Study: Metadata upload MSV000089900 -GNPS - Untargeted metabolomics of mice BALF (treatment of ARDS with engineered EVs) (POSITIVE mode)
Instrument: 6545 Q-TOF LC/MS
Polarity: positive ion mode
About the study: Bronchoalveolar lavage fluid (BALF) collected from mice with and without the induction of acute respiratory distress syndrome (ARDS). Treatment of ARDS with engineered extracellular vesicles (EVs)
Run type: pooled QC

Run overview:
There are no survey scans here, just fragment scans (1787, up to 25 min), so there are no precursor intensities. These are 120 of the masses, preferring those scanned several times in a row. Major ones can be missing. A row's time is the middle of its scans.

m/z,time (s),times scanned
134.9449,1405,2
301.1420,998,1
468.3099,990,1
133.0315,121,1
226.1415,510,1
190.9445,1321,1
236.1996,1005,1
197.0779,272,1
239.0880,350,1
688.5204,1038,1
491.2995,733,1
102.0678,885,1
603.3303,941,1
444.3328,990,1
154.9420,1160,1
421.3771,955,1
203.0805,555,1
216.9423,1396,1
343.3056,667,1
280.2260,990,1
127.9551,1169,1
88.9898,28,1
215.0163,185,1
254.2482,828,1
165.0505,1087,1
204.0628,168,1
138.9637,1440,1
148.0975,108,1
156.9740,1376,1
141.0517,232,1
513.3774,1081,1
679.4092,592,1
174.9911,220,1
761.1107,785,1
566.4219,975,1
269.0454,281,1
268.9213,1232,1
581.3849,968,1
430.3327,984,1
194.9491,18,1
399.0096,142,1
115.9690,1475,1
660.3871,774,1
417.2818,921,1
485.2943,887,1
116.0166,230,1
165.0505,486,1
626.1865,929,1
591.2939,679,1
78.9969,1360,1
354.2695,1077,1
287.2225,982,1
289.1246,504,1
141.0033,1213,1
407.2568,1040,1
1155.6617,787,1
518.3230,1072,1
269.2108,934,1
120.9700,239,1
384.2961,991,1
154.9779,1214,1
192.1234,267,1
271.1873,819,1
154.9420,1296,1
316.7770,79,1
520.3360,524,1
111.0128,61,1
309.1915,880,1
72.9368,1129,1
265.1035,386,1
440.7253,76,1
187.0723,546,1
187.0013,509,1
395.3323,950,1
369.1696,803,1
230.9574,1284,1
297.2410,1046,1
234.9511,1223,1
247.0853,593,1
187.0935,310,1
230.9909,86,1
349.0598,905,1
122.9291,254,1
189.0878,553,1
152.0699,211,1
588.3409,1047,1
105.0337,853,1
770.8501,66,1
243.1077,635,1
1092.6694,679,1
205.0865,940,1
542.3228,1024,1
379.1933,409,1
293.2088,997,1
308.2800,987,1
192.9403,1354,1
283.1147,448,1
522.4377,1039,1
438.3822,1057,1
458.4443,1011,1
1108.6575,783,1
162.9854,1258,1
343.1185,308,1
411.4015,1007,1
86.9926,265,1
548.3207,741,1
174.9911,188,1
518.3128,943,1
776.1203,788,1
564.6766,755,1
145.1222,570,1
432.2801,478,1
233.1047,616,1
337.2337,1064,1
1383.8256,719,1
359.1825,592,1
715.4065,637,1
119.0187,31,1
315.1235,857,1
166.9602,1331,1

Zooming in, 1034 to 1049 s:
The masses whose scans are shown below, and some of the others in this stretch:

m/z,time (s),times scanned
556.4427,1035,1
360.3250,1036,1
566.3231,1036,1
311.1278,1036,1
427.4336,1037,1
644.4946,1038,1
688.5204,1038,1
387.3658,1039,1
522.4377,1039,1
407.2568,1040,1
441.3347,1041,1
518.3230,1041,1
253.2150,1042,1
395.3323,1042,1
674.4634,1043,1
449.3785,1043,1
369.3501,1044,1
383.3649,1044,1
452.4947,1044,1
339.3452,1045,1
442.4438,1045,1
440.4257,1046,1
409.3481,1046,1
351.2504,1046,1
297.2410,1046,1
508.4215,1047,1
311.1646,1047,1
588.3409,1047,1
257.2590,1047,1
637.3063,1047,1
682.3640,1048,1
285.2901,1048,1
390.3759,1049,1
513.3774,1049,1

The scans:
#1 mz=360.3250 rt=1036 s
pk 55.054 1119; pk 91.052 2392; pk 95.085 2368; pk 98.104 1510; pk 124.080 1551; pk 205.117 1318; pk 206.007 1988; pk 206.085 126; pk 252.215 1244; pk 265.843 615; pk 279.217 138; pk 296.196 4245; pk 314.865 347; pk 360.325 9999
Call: Composition C22H43NNaO+; not identified further. Another ion of the same compound would help confirm this.

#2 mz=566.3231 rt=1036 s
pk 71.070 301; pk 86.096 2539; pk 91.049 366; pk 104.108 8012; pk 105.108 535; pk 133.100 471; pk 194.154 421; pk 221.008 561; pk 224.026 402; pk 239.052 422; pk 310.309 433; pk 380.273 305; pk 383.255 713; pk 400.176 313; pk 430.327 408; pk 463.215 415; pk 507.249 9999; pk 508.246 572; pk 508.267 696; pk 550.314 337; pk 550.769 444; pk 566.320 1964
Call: Likely the lipid LPC 20:4 (C28H50NO7P, [M+Na]+). Confidence 0.84.
Annotated peaks: 86.096: C5H12N+; 194.154: C12H20NO+; 310.309: C20H40NO+; 507.249: C25H41NaO7P+; 508.246: C24H40NNaO7P+; 566.320: C28H50NNaO7P+ (precursor)

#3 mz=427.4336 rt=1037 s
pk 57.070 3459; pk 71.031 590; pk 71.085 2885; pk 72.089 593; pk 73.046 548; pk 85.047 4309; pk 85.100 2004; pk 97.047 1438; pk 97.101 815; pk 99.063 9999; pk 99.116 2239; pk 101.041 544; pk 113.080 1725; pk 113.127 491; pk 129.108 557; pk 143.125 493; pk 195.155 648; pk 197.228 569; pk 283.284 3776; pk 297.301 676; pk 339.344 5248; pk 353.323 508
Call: Not annotated.

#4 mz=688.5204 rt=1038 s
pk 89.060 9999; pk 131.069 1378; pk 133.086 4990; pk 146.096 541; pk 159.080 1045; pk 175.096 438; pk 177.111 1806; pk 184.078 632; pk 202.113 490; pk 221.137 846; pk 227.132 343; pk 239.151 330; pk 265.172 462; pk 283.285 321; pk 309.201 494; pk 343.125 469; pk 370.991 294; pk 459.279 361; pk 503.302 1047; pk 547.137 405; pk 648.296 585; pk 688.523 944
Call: C34H74NO12+; most likely C34H70O12 as [M+NH4]+. No structure assigned. Confidence 0.84.
Annotated peaks: 89.060: C4H9O2+; 131.069: C6H11O3+; 133.086: C6H13O3+; 159.080: C11H11O+; 175.096: C8H15O4+; 177.111: C8H17O4+; 221.137: C10H21O5+; 503.302: C22H47O12+; 688.523: C34H74NO12+ (precursor)
Structure candidates for C34H70O12 [M+NH4]+, most likely first: 0.36 CCCCCCCCCCCCOCCOCCOCCOCCOCCOCCOCCOCCOCCOCCOCCO; 0.04 CCCCCCCCCCC(C)OCCOCCOCCOCCOCCOCCOCCOCCOCCOCCOCCO (in silico); 0.60 none of these

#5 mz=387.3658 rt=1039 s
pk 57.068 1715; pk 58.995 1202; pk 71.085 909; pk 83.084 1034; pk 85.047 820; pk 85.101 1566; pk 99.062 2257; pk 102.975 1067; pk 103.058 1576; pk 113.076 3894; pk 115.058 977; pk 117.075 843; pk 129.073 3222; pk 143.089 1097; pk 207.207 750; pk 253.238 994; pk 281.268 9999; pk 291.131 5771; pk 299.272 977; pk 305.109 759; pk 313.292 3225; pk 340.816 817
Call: Best ion formula, uncertain: C27H47O+. Another ion of the same compound would help confirm this. Some main peaks are unassigned, so the spectrum may be mixed.

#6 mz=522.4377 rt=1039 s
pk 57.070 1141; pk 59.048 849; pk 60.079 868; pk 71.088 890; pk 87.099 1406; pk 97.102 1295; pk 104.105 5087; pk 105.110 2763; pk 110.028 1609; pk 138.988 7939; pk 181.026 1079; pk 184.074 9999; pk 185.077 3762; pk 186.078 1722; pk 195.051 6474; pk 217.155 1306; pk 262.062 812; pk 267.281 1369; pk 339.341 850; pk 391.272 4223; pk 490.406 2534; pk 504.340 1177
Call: Not annotated.

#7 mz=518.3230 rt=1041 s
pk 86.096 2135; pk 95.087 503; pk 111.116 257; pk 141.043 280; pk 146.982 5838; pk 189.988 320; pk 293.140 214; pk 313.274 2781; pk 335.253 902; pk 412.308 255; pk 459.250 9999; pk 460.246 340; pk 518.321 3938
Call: A weak lead: LPC 16:0, C24H50NO7P, [M+Na]+. Confidence 0.62.
Annotated peaks: 86.096: C5H12N+; 95.087: C7H11+; 146.982: C2H5NaO4P+; 313.274: C19H37O3+; 335.253: C19H36NaO3+; 459.250: C21H41NaO7P+; 518.321: C24H50NNaO7P+ (precursor)

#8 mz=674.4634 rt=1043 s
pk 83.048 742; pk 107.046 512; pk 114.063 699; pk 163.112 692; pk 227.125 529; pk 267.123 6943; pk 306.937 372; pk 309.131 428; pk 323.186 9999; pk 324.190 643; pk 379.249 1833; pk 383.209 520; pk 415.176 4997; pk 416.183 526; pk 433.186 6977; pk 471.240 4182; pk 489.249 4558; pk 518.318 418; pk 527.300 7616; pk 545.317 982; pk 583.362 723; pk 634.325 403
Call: Best ion formula, uncertain: C39H64NO8+. Confidence 0.67.
Annotated peaks: 83.048: C5H7O+; 163.112: C11H15O+; 267.123: C14H19O5+; 309.131: C16H21O6+; 323.186: C18H27O5+; 433.186: C23H29O8+; 489.249: C27H37O8+
Structure candidates for C39H60O8 [M+NH4]+, most likely first: 0.47 CC(C)(C)c1cc(CCC(=O)OCC(CO)(CO)COC(=O)CCc2cc(C(C)(C)C)c(O)c(C(C)(C)C)c2)cc(C(C)(C)C)c1O; 0.53 none of these

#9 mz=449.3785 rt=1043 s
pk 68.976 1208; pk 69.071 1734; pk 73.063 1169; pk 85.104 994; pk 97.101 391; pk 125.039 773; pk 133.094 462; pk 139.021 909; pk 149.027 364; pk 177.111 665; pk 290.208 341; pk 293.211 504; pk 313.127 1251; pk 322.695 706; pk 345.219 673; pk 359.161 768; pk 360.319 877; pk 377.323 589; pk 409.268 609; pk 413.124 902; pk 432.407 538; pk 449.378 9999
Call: No annotation.

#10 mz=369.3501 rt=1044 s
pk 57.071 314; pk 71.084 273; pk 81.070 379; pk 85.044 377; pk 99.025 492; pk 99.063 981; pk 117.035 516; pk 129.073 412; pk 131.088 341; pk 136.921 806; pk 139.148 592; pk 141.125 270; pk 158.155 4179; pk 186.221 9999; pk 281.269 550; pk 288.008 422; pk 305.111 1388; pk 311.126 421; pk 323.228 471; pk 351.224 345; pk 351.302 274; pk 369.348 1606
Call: Best ion formula, uncertain: C27H45+. This scan alone may not settle the call. Some main peaks are unassigned, so the spectrum may be mixed.

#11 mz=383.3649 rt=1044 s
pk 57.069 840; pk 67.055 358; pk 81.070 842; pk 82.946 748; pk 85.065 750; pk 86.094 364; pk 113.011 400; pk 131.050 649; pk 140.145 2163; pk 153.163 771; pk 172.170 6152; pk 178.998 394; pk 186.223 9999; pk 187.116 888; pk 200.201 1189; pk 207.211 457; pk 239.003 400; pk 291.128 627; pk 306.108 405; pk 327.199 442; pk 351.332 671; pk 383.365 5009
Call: C23H47N2O2+; most likely C23H46N2O2 as [M+H]+. No structure assigned. Confidence 0.78.
Annotated peaks: 57.069: C4H9+; 81.070: C6H9+; 85.065: C5H9O+; 153.163: C11H21+; 172.170: C10H22NO+; 186.223: C12H28N+; 200.201: C12H26NO+; 207.211: C15H27+; 383.365: C23H47N2O2+ (precursor)

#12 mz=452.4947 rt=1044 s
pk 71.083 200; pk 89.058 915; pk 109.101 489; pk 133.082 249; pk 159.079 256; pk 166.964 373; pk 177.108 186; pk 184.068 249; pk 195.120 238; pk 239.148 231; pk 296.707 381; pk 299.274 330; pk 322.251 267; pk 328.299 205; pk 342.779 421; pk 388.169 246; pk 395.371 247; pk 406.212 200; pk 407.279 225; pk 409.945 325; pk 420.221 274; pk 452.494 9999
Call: No confident match or formula.

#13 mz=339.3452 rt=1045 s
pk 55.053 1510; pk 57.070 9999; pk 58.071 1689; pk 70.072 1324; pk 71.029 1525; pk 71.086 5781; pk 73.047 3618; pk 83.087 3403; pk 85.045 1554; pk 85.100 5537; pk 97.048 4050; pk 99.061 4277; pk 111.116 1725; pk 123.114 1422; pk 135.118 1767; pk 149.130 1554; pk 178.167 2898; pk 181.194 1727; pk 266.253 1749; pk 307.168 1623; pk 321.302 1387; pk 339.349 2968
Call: Best ion formula, uncertain: C22H44NO+. The selected precursor is its M+1 isotope peak.

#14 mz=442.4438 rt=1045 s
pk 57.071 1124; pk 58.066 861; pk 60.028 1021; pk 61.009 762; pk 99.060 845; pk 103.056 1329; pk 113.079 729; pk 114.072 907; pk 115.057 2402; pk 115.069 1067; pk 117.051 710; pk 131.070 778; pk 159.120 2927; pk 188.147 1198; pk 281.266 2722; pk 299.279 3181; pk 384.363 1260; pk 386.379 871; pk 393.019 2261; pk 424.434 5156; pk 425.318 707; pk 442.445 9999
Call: Losses from the precursor: H2O to 424.434, C4H8 to 386.379.

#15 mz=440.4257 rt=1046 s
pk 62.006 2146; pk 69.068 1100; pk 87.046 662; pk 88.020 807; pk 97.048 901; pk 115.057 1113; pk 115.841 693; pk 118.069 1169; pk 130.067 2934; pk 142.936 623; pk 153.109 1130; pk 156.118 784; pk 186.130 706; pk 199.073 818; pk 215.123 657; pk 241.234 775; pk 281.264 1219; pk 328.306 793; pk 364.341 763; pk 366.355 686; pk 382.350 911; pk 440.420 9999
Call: No confident match or formula.

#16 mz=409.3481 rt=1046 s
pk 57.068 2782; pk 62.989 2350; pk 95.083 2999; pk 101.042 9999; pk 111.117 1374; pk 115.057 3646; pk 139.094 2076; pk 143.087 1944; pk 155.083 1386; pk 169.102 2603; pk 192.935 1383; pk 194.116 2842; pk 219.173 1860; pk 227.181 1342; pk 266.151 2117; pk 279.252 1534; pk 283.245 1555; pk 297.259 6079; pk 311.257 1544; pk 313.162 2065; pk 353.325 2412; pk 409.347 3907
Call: Unassigned.

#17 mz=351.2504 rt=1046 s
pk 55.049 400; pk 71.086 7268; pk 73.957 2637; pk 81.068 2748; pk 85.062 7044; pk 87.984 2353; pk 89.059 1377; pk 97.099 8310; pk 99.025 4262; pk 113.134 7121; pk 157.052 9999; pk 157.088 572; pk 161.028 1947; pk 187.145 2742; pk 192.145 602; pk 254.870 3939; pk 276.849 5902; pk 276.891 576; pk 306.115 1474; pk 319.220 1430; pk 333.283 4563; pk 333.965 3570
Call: Not annotated.

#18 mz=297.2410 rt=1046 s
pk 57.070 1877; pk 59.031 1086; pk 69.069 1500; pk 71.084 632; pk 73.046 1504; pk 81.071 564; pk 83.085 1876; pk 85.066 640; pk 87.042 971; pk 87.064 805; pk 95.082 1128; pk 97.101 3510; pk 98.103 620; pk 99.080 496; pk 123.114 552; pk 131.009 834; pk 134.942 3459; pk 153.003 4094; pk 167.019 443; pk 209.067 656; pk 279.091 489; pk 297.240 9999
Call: Best ion formula, uncertain: C18H33O3+. This spectrum alone may not be enough to confirm it.

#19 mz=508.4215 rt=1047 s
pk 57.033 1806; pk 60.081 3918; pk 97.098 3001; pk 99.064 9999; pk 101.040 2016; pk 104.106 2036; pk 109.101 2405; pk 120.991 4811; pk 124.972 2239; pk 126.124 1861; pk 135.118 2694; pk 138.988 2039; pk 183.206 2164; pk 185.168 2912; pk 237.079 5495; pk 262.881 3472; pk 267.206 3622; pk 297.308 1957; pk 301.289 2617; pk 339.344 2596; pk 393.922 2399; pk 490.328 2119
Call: Not annotated.

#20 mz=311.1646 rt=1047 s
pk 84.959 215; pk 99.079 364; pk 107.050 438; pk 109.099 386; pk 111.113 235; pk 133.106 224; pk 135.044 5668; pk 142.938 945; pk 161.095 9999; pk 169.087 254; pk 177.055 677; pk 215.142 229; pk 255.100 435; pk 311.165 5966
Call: C20H22O3, seen as [M+H]+. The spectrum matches Avobenzone, COc1ccc(C(=O)CC(=O)c2ccc(C(C)(C)C)cc2)cc1 (MSI level 2). No standard was run, so an isomer is possible.
Annotated peaks: 135.044: C8H7O2+ methylenedioxybenzyl or methoxybenzoyl; 161.095: C11H13O+ (*C(=O)c1ccc(C(C)(C)C)cc1); 177.055: C10H9O3+ (*C(=O)CC(=O)c1ccc(OC)cc1); 255.100: C16H15O3+ (*c1ccc(C(=O)CC(=O)c2ccc(OC)cc2)cc1); 311.165: C20H23O3+ (precursor)

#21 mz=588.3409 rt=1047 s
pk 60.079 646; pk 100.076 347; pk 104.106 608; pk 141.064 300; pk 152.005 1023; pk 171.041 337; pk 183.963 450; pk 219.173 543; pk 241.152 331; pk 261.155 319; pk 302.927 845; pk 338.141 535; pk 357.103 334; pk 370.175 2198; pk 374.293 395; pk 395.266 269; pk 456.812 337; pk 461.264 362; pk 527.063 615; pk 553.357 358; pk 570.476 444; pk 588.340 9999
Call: Unassigned.

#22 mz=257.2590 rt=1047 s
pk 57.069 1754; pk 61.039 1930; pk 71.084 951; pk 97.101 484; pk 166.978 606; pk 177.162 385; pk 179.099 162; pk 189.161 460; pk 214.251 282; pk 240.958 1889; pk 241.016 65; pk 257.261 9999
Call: Losses from the precursor: HNCO to 214.251.

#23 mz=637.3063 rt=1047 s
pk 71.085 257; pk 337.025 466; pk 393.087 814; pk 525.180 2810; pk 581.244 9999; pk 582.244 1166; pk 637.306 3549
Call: Best ion formula, uncertain: C33H51O8P2+. Another ion of the same compound would help confirm this. Confidence 0.72.
Annotated peaks: 393.087: C15H23O8P2+; 525.180: C25H35O8P2+; 581.244: C29H43O8P2+; 637.306: C33H51O8P2+ (precursor)

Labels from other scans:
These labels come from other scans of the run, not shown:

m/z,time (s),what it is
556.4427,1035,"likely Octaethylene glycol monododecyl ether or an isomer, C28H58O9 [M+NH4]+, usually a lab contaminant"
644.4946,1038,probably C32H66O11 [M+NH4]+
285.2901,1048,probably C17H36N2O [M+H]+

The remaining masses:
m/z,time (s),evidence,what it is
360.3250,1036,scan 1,probably C22H43NNaO+
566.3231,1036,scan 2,"likely LPC 20:4, C28H50NO7P [M+Na]+"
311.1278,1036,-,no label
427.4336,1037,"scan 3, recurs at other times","no label (perhaps background, or a peak's tail)"
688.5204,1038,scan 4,probably C34H70O12 [M+NH4]+
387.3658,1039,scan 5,tentatively C27H47O+ (the spectrum may be mixed)
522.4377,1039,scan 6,no label
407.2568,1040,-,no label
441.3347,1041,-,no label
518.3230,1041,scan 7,"tentatively LPC 16:0, C24H50NO7P [M+Na]+"
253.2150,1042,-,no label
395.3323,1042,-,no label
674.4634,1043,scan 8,tentatively C39H64NO8+
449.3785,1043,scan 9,no label
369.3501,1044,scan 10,tentatively C27H45+ (the spectrum may be mixed)
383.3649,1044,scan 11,probably C23H46N2O2 [M+H]+
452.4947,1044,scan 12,no label
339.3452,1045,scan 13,perhaps an isotope peak of C22H44NO+
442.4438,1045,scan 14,no label
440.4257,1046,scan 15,no label
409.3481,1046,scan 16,no label
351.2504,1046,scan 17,no label
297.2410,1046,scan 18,tentatively C18H33O3+
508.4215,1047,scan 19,no label
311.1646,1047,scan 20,"putatively Avobenzone, C20H22O3 [M+H]+"
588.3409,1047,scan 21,no label
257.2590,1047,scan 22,no label
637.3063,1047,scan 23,tentatively C33H51O8P2+
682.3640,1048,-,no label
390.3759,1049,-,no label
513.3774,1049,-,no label